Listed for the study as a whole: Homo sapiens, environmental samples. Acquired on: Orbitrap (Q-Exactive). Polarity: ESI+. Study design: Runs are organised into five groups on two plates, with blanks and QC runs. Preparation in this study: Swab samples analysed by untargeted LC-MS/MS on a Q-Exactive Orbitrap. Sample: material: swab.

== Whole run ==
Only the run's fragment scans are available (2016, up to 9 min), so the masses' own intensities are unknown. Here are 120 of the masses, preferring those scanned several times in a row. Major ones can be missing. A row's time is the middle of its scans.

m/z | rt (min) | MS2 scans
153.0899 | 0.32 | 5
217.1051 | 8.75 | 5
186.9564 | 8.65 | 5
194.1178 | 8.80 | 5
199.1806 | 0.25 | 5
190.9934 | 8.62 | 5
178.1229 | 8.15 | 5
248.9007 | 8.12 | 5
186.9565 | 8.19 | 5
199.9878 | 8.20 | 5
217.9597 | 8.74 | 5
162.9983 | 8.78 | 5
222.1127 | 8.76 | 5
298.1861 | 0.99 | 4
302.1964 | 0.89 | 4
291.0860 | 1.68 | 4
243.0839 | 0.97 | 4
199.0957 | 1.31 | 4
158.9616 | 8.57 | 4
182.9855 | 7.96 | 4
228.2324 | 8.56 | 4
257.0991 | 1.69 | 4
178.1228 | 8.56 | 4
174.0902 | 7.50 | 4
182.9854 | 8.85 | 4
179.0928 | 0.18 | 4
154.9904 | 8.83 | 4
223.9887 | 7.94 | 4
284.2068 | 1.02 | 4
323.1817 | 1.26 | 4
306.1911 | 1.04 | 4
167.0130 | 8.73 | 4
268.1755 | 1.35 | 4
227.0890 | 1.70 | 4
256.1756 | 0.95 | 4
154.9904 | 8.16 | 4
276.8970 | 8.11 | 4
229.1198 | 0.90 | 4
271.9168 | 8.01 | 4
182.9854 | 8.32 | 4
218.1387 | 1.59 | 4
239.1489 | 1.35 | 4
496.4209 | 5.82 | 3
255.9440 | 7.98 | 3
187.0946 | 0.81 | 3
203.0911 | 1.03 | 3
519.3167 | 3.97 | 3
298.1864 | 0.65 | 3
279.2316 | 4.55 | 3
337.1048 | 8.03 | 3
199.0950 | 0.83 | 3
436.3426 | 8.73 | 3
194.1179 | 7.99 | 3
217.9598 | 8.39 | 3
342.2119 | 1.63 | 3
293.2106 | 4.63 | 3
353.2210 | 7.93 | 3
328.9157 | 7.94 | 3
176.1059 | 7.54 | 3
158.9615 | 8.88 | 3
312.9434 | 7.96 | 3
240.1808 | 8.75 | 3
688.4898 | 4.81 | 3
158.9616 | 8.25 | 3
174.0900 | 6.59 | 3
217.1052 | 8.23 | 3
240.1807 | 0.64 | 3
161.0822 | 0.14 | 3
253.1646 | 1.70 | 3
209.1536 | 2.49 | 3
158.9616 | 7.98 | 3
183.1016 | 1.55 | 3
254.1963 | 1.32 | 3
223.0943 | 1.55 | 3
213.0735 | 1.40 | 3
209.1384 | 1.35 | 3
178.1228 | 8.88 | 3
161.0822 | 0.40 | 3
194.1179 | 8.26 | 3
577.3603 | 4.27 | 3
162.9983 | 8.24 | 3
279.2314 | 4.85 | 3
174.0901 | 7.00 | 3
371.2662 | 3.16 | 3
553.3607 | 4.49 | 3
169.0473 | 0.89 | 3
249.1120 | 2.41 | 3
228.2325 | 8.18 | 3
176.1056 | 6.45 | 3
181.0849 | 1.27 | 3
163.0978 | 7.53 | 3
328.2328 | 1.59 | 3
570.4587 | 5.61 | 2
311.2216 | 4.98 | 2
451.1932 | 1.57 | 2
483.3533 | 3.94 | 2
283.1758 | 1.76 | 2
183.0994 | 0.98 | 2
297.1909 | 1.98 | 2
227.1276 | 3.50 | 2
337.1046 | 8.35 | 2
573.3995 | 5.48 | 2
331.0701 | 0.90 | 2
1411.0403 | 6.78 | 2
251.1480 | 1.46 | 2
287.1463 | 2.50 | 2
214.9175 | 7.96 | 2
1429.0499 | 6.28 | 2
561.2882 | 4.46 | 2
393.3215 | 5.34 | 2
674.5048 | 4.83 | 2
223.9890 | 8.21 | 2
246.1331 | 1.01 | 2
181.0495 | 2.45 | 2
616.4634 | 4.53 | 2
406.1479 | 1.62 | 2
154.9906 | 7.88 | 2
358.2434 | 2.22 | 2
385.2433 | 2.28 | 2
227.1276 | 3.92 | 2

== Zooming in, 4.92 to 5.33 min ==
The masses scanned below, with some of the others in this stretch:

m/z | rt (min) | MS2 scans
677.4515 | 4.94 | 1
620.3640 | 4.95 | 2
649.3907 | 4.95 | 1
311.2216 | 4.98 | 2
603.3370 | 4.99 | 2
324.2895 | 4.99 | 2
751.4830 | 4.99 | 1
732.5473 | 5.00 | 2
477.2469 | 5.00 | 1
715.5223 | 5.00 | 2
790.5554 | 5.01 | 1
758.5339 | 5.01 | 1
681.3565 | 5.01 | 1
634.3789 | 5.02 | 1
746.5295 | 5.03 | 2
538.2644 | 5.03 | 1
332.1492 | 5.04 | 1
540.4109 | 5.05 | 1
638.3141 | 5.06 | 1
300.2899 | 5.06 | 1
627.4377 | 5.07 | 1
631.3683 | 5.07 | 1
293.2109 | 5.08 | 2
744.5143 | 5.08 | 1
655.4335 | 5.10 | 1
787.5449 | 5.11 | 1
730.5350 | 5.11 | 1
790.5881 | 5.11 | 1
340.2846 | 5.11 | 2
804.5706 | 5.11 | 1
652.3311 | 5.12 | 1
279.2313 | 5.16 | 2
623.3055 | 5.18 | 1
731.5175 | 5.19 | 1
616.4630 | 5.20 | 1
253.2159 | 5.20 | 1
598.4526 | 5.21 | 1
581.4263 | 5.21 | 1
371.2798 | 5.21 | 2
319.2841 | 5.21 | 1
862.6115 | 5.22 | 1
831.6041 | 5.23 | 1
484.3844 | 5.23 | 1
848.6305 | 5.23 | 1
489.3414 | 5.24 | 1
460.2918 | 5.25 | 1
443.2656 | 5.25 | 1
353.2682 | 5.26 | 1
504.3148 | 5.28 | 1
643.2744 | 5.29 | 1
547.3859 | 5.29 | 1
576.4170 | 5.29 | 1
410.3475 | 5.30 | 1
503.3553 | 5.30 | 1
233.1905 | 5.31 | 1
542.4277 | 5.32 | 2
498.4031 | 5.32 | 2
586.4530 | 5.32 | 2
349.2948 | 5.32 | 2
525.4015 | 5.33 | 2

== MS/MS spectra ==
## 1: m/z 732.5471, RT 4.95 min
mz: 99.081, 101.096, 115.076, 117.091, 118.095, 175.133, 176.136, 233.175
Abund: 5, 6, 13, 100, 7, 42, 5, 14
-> [M+NH4]+ of C36H74O13; best candidate, uncertain: PPG (12), CC(O)COC(C)COC(C)COC(C)COC(C)COC(C)COC(C)COC(C)COC(C)COC(C)COC(C)COC(C)CO. Likely class: Organooxygen compounds.
Peak formulas, by exact mass:
- 99.081 = C6H11O+
- 101.096 = C6H13O+
- 115.076 = C6H11O2+
- 117.091 = C6H13O2+
- 175.133 = C9H19O3+
- 233.175 = C12H25O4+
Possible structures for C36H74O13 [M+NH4]+ (probability):
- PPG (12), CC(O)COC(C)COC(C)COC(C)COC(C)COC(C)COC(C)COC(C)COC(C)COC(C)COC(C)COC(C)CO 69%
- OCCCOCCCOCCCOCCCOCCCOCCCOCCCOCCCOCCCOCCCOCCCOCCCO 5%
- something else 26%

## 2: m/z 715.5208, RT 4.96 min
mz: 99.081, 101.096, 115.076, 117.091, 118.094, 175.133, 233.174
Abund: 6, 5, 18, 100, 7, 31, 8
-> Appears at about the same time as scan 1, and together they fit one molecule, C36H74O13, as [M+NH4]+ there and [M+H]+ here. [M+H]+ of C36H74O13; best candidate, uncertain: PPG (12), CC(O)COC(C)COC(C)COC(C)COC(C)COC(C)COC(C)COC(C)COC(C)COC(C)COC(C)COC(C)CO. Likely class: Organooxygen compounds.
Peak formulas, by exact mass:
- 99.081 = C6H11O+
- 101.096 = C6H13O+
- 115.076 = C6H11O2+
- 117.091 = C6H13O2+
- 175.133 = C9H19O3+
- 233.174 = C12H25O4+
Possible structures for C36H74O13 [M+H]+ (probability):
- PPG (12), CC(O)COC(C)COC(C)COC(C)COC(C)COC(C)COC(C)COC(C)COC(C)COC(C)COC(C)COC(C)CO 68%
- something else 32%

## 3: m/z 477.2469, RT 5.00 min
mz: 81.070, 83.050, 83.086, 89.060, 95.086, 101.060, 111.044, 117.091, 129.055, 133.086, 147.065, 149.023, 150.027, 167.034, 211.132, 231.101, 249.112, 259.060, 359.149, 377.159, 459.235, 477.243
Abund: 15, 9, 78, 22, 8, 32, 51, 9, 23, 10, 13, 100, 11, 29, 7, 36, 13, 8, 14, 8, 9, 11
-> Best ion formula, uncertain: C26H37O8+. This ion alone may not settle the call.
Peak formulas, by exact mass:
- 81.070 = C6H9+
- 83.050 = C5H7O+
- 83.086 = C6H11+
- 89.060 = C4H9O2+
- 95.086 = C7H11+
- 101.060 = C5H9O2+
- 111.044 = C6H7O2+
- 117.091 = C6H13O2+
- 129.055 = C6H9O3+
- 147.065 = C6H11O4+
- 149.023 = C8H5O3+
- 167.034 = C8H7O4+
- 231.101 = C14H15O3+
- 249.112 = C14H17O4+
- 259.060 = C14H11O5+
- 359.149 = C20H23O6+ (loss of C6H14O2)
- 377.159 = C20H25O7+ (loss of C6H12O)

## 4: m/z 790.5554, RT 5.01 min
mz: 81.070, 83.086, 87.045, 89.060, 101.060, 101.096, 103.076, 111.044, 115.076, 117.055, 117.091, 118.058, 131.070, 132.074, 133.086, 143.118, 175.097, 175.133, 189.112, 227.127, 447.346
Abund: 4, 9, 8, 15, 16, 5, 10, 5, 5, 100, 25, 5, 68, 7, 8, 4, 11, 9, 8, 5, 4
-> By mass alone: 117.091 C6H13O2+, 117.055 C5H9O3+, 115.076 C6H11O2+, 103.076 C5H11O2+, 101.060 C5H9O2+, 89.060 C4H9O2+, 87.045 C4H7O2+, 83.086 C6H11+. Often a marker: 89.060 (polyethylene glycol unit); isomers are possible. No confident formula. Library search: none.

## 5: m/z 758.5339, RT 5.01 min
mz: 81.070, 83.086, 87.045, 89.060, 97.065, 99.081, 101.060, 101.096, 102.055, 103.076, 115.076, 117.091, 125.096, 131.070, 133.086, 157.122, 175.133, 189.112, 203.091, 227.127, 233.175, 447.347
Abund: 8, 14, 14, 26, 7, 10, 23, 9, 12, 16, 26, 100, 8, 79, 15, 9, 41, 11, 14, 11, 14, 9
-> Candidate ion formulas, none certain: C41H77NO9P+ 0.70. The first would be C41H76NO9P as [M+H]+. Assuming C41H77NO9P+: assigned ions: 447.347 C28H47O4+, 233.175 C12H25O4+, 203.091 C9H15O5+, 189.112 C9H17O4+, 175.133 C9H19O3+, 157.122 C9H17O2+, 125.096 C8H13O+, 117.091 C6H13O2+, 115.076 C6H11O2+, 103.076 C5H11O2+, 102.055 C4H8NO2+, 101.096 C6H13O+, 101.060 C5H9O2+, 99.081 C6H11O+, 97.065 C6H9O+, 87.045 C4H7O2+, 83.086 C6H11+, 81.070 C6H9+. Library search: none.

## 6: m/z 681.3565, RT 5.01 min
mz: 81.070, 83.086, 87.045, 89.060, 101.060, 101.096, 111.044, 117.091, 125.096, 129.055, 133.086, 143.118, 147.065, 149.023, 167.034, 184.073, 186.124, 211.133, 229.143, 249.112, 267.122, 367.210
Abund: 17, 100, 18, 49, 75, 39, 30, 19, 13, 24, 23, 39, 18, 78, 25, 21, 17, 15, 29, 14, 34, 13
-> By mass alone: 129.055 C6H9O3+, 125.096 C8H13O+, 117.091 C6H13O2+, 111.044 C6H7O2+, 101.096 C6H13O+, 101.060 C5H9O2+, 89.060 C4H9O2+, 87.045 C4H7O2+, 83.086 C6H11+, 81.070 C6H9+. Often a marker: 89.060 (polyethylene glycol unit); isomers are possible. No confident formula. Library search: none.

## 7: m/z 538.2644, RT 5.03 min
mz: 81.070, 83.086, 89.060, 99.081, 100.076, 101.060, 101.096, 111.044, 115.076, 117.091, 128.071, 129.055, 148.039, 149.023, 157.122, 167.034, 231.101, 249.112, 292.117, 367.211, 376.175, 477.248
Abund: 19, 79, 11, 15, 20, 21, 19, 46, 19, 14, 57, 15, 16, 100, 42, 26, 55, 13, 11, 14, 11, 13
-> Level 4: C27H40NO10+.
Peak formulas, by exact mass:
- 81.070 = C6H9+
- 83.086 = C6H11+
- 89.060 = C4H9O2+
- 99.081 = C6H11O+
- 100.076 = C5H10NO+
- 101.060 = C5H9O2+
- 101.096 = C6H13O+
- 111.044 = C6H7O2+
- 115.076 = C6H11O2+
- 117.091 = C6H13O2+
- 128.071 = C6H10NO2+
- 129.055 = C6H9O3+
- 148.039 = C8H6NO2+
- 149.023 = C8H5O3+
- 157.122 = C9H17O2+
- 167.034 = C8H7O4+
- 231.101 = C14H15O3+
- 249.112 = C14H17O4+
- 292.117 = C15H18NO5+
- 367.211 = C20H31O6+ (loss of C7H9NO4)
- 376.175 = C20H26NO6+ (loss of C7H14O4)
- 477.248 = C26H37O8+ (loss of CH3NO2)

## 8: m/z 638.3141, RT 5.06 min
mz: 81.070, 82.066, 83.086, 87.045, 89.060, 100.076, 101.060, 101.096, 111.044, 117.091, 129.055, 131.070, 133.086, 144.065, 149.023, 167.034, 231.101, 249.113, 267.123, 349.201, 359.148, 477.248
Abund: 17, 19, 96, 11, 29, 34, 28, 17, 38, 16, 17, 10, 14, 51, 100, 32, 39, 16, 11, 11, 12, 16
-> By mass alone: 144.065 C6H10NO3+, 117.091 C6H13O2+, 111.044 C6H7O2+, 101.096 C6H13O+, 101.060 C5H9O2+, 100.076 C5H10NO+, 89.060 C4H9O2+, 87.045 C4H7O2+, 83.086 C6H11+, 82.066 C5H8N+, 81.070 C6H9+. Often a marker: 89.060 (polyethylene glycol unit); isomers are possible. Candidate ion formulas, none certain: C32H48NO12+ 0.08. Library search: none.

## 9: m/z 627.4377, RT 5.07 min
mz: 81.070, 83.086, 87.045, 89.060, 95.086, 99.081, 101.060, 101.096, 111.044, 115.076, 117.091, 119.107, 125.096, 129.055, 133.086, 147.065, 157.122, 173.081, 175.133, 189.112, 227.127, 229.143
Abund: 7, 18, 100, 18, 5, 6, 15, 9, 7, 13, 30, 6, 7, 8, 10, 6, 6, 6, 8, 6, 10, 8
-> By mass alone: 129.055 C6H9O3+, 125.096 C8H13O+, 119.107 C6H15O2+, 117.091 C6H13O2+, 115.076 C6H11O2+, 111.044 C6H7O2+, 101.096 C6H13O+, 101.060 C5H9O2+, 99.081 C6H11O+, 95.086 C7H11+, 89.060 C4H9O2+, 87.045 C4H7O2+, 83.086 C6H11+, 81.070 C6H9+. Often a marker: 89.060 (polyethylene glycol unit); isomers are possible. Candidate ion formulas, none certain: C37H59N2O6+ 0.22. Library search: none.

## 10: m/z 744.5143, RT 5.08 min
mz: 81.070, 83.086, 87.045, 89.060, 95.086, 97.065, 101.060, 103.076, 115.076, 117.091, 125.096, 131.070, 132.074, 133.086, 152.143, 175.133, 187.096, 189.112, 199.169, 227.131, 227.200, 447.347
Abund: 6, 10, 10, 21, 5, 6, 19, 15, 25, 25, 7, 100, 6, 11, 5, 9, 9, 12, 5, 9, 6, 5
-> By mass alone: 125.096 C8H13O+, 117.091 C6H13O2+, 115.076 C6H11O2+, 103.076 C5H11O2+, 101.060 C5H9O2+, 97.065 C6H9O+, 95.086 C7H11+, 89.060 C4H9O2+, 87.045 C4H7O2+, 83.086 C6H11+, 81.070 C6H9+. Often a marker: 89.060 (polyethylene glycol unit); isomers are possible. Candidate ion formulas, none certain: C40H75NO9P+ 0.16. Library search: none.

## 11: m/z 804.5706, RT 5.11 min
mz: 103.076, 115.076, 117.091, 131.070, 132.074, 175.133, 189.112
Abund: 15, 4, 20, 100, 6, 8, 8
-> Ion C39H82NO15+, likely [M+NH4]+ of C39H78O15; structure open.
Peak formulas, by exact mass:
- 103.076 = C5H11O2+
- 115.076 = C6H11O2+
- 117.091 = C6H13O2+
- 175.133 = C9H19O3+
- 189.112 = C9H17O4+
Possible structures for C39H78O15 [M+NH4]+ (probability):
- CC(O)COC(C)COC(C)COC(C)COC(C)COC(C)COC(C)COC(C)COC(C)COC(C)COC(C)COC(C)COC(C)C(=O)O (in silico) 7%
- CC(O)COC(C)COC(C)COC(C)COC(C)COC(C)COC(C)COC(C)COC(C)COC(C)COC(C)COC(C)COCCC(=O)O 6%
- something else 87%

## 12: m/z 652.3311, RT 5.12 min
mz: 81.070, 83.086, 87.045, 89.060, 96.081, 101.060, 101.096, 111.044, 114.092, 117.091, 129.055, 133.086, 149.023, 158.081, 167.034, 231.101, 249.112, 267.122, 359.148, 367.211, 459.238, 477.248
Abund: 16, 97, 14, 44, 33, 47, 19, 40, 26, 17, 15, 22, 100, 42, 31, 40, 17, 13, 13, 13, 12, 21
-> By mass alone: 129.055 C6H9O3+, 117.091 C6H13O2+, 114.092 C6H12NO+, 111.044 C6H7O2+, 101.096 C6H13O+, 101.060 C5H9O2+, 96.081 C6H10N+, 89.060 C4H9O2+, 87.045 C4H7O2+, 83.086 C6H11+, 81.070 C6H9+. Often a marker: 89.060 (polyethylene glycol unit); isomers are possible. Candidate ion formulas, none certain: C33H50NO12+ 0.16. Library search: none.

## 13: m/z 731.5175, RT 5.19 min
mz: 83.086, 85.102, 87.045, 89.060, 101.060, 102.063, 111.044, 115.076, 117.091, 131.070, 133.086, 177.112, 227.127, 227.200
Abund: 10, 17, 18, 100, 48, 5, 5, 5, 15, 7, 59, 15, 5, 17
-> By mass alone: 117.091 C6H13O2+, 115.076 C6H11O2+, 111.044 C6H7O2+, 101.060 C5H9O2+, 89.060 C4H9O2+, 87.045 C4H7O2+, 85.102 C6H13+, 83.086 C6H11+. Often a marker: 89.060 (polyethylene glycol unit); isomers are possible. No confident formula. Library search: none.

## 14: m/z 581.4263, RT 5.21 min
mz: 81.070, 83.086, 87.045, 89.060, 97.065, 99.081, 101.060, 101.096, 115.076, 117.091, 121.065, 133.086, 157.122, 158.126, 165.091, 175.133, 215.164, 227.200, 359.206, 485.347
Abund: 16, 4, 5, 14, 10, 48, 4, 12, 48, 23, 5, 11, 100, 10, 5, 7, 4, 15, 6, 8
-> Ion C30H61O10+, likely [M+H]+ of C30H60O10; structure open.
Peak formulas, by exact mass:
- 81.070 = C6H9+
- 83.086 = C6H11+
- 87.045 = C4H7O2+
- 89.060 = C4H9O2+
- 97.065 = C6H9O+
- 99.081 = C6H11O+
- 101.060 = C5H9O2+
- 101.096 = C6H13O+
- 115.076 = C6H11O2+
- 117.091 = C6H13O2+
- 121.065 = C8H9O+
- 157.122 = C9H17O2+
- 165.091 = C10H13O2+
- 175.133 = C9H19O3+
- 215.164 = C12H23O3+
- 227.200 = C14H27O2+
- 485.347 = C27H49O7+
Possible structures for C30H60O10 [M+H]+ (probability):
- C=CCOCC(C)OCC(C)OCC(C)OCC(C)OCC(C)OCC(C)OCC(C)OCC(C)OCC(C)O (in silico) 6%
- 1,5,9,13,17,21,25,29,33,37-decaoxacyclotetracontane, C1COCCCOCCCOCCCOCCCOCCCOCCCOCCCOCCCOCCCOC1 5%
- something else 89%

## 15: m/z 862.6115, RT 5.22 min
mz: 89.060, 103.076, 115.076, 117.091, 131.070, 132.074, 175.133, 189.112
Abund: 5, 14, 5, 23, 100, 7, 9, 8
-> Best ion formula, uncertain: C42H88NO16+.
Peak formulas, by exact mass:
- 89.060 = C4H9O2+
- 103.076 = C5H11O2+
- 115.076 = C6H11O2+
- 117.091 = C6H13O2+
- 175.133 = C9H19O3+
- 189.112 = C9H17O4+
Possible structures for C42H84O16 [M+NH4]+ (probability):
- CC(O)COC(C)COC(C)COC(C)COC(C)COC(C)COC(C)COC(C)COC(C)COC(C)COC(C)COC(C)COC(C)COC(C)C(=O)O (in silico) 8%
- CC(O)COC(C)COC(C)COC(C)COC(C)COC(C)COC(C)COC(C)COC(C)COC(C)COC(C)COC(C)COC(C)COCCC(=O)O 5%
- something else 87%

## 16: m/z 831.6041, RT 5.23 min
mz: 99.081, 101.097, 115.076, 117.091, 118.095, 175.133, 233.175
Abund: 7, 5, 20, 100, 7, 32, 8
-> [M+H]+ of C42H86O15, probably CC(O)COC(C)COC(C)COC(C)COC(C)COC(C)COC(C)COC(C)COC(C)COC(C)COC(C)COC(C)COC(C)COC(C)CO. Likely class: Organooxygen compounds.
Peak formulas, by exact mass:
- 99.081 = C6H11O+
- 101.097 = C6H13O+
- 115.076 = C6H11O2+
- 117.091 = C6H13O2+
- 175.133 = C9H19O3+
- 233.175 = C12H25O4+
Possible structures for C42H86O15 [M+H]+ (probability):
- CC(O)COC(C)COC(C)COC(C)COC(C)COC(C)COC(C)COC(C)COC(C)COC(C)COC(C)COC(C)COC(C)COC(C)CO 74%
- OCCCOCCCOCCCOCCCOCCCOCCCOCCCOCCCOCCCOCCCOCCCOCCCOCCCOCCCO 3%
- something else 23%

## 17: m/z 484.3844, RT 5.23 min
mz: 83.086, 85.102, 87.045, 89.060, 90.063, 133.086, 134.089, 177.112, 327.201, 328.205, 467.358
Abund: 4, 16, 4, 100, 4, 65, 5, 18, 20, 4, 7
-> Tentatively CCCCCCCCCCOCCOCCOCCOCCOCCOCCOCCO or a related isomer (C24H50O8, [M+NH4]+). Likely class: Organooxygen compounds.
Peak formulas, by exact mass:
- 83.086 = C6H11+
- 85.102 = C6H13+
- 87.045 = C4H7O2+
- 89.060 = C4H9O2+
- 327.201 = C14H31O8+ (loss of C10H23N)
- 467.358 = C24H51O8+ (loss of NH3)

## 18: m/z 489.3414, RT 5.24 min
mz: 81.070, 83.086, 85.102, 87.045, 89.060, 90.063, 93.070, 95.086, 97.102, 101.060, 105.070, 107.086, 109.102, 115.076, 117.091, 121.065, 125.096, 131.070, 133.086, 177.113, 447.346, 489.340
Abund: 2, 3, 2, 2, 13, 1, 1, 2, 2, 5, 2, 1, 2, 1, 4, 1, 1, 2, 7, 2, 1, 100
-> Elutes with scan 17, and together they fit one molecule, C24H50O8, as [M+NH4]+ there and [M+Na]+ here. So this ion is probably C24H50NaO8+.
Peak formulas, by exact mass:
- 81.070 = C6H9+
- 83.086 = C6H11+
- 85.102 = C6H13+
- 87.045 = C4H7O2+
- 89.060 = C4H9O2+
- 93.070 = C7H9+
- 95.086 = C7H11+
- 97.102 = C7H13+
- 101.060 = C5H9O2+
- 105.070 = C8H9+
- 107.086 = C8H11+
- 109.102 = C8H13+
- 115.076 = C6H11O2+
- 117.091 = C6H13O2+
- 121.065 = C8H9O+
- 125.096 = C8H13O+
- 489.340 = C24H50NaO8+ precursor

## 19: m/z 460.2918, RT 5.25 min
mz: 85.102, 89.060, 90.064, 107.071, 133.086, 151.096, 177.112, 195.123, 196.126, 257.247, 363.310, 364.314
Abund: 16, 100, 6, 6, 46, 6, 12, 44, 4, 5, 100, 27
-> [M+NH4]+ of C20H42O8S; probably CCCCCCCCCCCCOCCOCCOCCOCCOS(=O)(=O)O or a near isomer. Likely class: Organic sulfuric acids and derivatives.
Peak formulas, by exact mass:
- 85.102 = C6H13+
- 89.060 = C4H9O2+
- 107.071 = C4H11O3+
- 151.096 = C6H15O4+
- 195.123 = C8H19O5+
- 257.247 = C16H33O2+
- 363.310 = C20H43O5+ (loss of H3NO3S)

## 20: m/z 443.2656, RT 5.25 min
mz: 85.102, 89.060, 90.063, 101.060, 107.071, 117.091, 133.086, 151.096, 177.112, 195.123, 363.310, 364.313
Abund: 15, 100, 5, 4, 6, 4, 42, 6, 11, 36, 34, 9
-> Comes out with scan 19, and the two masses fit one molecule, C20H42O8S, as [M+NH4]+ there and [M+H]+ here. [M+H]+ of C20H42O8S; probably CCCCCCCCCCCCOCCOCCOCCOCCOS(=O)(=O)O or a near isomer. Likely class: Organic sulfuric acids and derivatives.
Peak formulas, by exact mass:
- 85.102 = C6H13+
- 89.060 = C4H9O2+
- 101.060 = C5H9O2+
- 107.071 = C4H11O3+
- 117.091 = C6H13O2+
- 151.096 = C6H15O4+
- 195.123 = C8H19O5+
- 363.310 = C20H43O5+ (loss of SO3)

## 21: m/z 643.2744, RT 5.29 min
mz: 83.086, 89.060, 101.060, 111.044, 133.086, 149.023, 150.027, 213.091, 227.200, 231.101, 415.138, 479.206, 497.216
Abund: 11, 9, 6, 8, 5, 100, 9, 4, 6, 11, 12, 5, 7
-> By mass alone: 111.044 C6H7O2+, 101.060 C5H9O2+, 89.060 C4H9O2+, 83.086 C6H11+. No confident formula. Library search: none.

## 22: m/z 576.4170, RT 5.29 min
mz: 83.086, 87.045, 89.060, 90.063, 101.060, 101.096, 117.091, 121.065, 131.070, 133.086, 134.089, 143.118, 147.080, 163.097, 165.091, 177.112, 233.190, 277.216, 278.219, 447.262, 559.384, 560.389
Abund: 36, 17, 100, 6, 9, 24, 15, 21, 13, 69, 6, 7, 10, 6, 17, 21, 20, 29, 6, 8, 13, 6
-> By mass alone: 163.097 C7H15O4+, 121.065 C8H9O+, 117.091 C6H13O2+, 101.096 C6H13O+, 101.060 C5H9O2+, 89.060 C4H9O2+, 87.045 C4H7O2+, 83.086 C6H11+. Often a marker: 89.060 (polyethylene glycol unit); isomers are possible. No confident formula. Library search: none.

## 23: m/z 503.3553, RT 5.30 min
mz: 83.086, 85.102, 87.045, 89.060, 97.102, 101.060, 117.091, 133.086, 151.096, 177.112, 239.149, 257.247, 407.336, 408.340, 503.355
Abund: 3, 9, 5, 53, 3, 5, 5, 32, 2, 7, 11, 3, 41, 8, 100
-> Ion C25H52NaO8+, likely [M+Na]+ of C25H52O8; structure open. This ion alone may not settle the call.
Peak formulas, by exact mass:
- 83.086 = C6H11+
- 85.102 = C6H13+
- 87.045 = C4H7O2+
- 89.060 = C4H9O2+
- 97.102 = C7H13+
- 101.060 = C5H9O2+
- 117.091 = C6H13O2+
- 151.096 = C6H15O4+
- 239.149 = C10H23O6+
- 257.247 = C16H33O2+
- 407.336 = C22H47O6+ (loss of C3H5NaO2)
- 503.355 = C25H52NaO8+ precursor

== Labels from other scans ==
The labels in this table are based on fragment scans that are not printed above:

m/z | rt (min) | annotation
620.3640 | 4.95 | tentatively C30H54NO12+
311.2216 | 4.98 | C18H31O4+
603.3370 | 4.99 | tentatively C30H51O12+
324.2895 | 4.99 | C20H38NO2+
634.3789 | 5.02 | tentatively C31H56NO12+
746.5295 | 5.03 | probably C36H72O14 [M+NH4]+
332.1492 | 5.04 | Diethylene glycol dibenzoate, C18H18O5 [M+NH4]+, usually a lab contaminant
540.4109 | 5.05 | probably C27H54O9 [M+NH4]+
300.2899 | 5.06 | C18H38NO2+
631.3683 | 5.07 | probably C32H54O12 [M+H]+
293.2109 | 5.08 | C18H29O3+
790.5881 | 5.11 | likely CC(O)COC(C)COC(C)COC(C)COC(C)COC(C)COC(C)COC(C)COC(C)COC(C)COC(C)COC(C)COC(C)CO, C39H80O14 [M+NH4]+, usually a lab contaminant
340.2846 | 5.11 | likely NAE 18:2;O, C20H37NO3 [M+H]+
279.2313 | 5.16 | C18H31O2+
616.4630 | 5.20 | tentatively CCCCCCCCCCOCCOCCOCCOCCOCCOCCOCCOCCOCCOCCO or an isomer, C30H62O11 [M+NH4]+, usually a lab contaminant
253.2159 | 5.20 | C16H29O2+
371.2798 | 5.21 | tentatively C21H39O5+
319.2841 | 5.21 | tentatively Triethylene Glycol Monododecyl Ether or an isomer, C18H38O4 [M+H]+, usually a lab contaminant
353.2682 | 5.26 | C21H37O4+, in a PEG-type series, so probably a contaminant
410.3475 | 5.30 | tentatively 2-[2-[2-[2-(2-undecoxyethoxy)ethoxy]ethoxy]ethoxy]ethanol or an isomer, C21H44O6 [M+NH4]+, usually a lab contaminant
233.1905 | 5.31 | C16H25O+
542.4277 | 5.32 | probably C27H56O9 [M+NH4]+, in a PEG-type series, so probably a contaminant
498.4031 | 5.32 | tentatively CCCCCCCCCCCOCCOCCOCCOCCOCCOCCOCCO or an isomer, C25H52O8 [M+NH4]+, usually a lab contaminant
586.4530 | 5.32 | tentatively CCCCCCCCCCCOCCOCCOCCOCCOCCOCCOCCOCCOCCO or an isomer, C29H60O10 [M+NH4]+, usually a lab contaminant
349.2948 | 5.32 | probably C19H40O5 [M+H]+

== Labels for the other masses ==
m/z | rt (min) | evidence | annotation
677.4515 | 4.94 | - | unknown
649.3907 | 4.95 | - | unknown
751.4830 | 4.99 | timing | probably [M+Na]+ of the molecule that gives 746.5295 (C36H72O14)
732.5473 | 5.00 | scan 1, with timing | probably [M+NH4]+ of the molecule that gives 715.5223 (tentatively PPG (12)), usually a lab contaminant
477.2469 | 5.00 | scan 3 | tentatively C26H37O8+
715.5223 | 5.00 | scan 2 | tentatively PPG (12), C36H74O13 [M+H]+, usually a lab contaminant
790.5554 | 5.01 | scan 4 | unknown
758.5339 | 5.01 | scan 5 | unknown
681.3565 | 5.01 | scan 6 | unknown
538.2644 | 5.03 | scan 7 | C27H40NO10+
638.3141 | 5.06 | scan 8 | unknown
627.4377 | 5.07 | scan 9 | unknown
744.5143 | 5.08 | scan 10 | unknown
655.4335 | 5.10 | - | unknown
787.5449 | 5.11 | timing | probably [M+H]+ of the molecule that gives 804.5706 (C39H78O15)
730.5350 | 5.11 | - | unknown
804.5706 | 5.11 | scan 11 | probably C39H78O15 [M+NH4]+
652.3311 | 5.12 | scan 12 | unknown
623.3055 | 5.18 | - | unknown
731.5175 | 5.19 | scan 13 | unknown
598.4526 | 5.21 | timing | probably [M+NH4]+ of the molecule that gives 581.4263 (C30H60O10)
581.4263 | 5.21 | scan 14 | probably C30H60O10 [M+H]+
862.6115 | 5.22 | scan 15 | tentatively C42H88NO16+
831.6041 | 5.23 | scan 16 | likely CC(O)COC(C)COC(C)COC(C)COC(C)COC(C)COC(C)COC(C)COC(C)COC(C)COC(C)COC(C)COC(C)COC(C)CO, C42H86O15 [M+H]+, usually a lab contaminant
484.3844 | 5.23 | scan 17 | tentatively CCCCCCCCCCOCCOCCOCCOCCOCCOCCOCCO or an isomer, C24H50O8 [M+NH4]+, usually a lab contaminant
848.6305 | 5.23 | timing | probably [M+NH4]+ of the molecule that gives 831.6041 (C42H86O15), usually a lab contaminant
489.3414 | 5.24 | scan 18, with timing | probably [M+Na]+ of the molecule that gives 484.3844 (tentatively CCCCCCCCCCOCCOCCOCCOCCOCCOCCOCCO or an isomer), usually a lab contaminant
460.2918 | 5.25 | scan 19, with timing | probably [M+NH4]+ of the molecule that gives 443.2656 (likely CCCCCCCCCCCCOCCOCCOCCOCCOS(=O)(=O)O or an isomer), usually a lab contaminant
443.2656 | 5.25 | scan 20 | likely CCCCCCCCCCCCOCCOCCOCCOCCOS(=O)(=O)O or an isomer, C20H42O8S [M+H]+, usually a lab contaminant
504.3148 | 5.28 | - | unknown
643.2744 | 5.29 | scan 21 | unknown
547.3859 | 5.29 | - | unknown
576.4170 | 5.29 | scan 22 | unknown
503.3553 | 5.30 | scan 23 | probably C25H52O8 [M+Na]+
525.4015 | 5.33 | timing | probably [M+H]+ of the molecule that gives 542.4277 (C27H56O9), in a PEG-type series, so probably a contaminant

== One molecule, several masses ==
- At 5.00 min, 2 masses probably come from one molecule, tentatively PPG (12) (C36H74O13), usually a lab contaminant: 715.5223 [M+H]+ and 732.5473 [M+NH4]+.
- At 5.03 min, 2 masses probably come from one molecule, C36H72O14: 746.5295 [M+NH4]+ and 751.4830 [M+Na]+.
- At 5.11 min, 2 masses probably come from one molecule, C39H78O15: 804.5706 [M+NH4]+ and 787.5449 [M+H]+.
- At 5.21 min, 2 masses probably come from one molecule, C30H60O10: 581.4263 [M+H]+ and 598.4526 [M+NH4]+.
- At 5.23 min, 2 masses probably come from one molecule, likely CC(O)COC(C)COC(C)COC(C)COC(C)COC(C)COC(C)COC(C)COC(C)COC(C)COC(C)COC(C)COC(C)COC(C)CO (C42H86O15), usually a lab contaminant: 831.6041 [M+H]+ and 848.6305 [M+NH4]+.
- At 5.23 min, 2 masses probably come from one molecule, tentatively CCCCCCCCCCOCCOCCOCCOCCOCCOCCOCCO or an isomer (C24H50O8), usually a lab contaminant: 484.3844 [M+NH4]+ and 489.3414 [M+Na]+.
- At 5.25 min, 2 masses probably come from one molecule, likely CCCCCCCCCCCCOCCOCCOCCOCCOS(=O)(=O)O or an isomer (C20H42O8S), usually a lab contaminant: 443.2656 [M+H]+ and 460.2918 [M+NH4]+.
- At 5.32 min, 2 masses probably come from one molecule, C27H56O9, in a PEG-type series, so probably a contaminant: 542.4277 [M+NH4]+ and 525.4015 [M+H]+.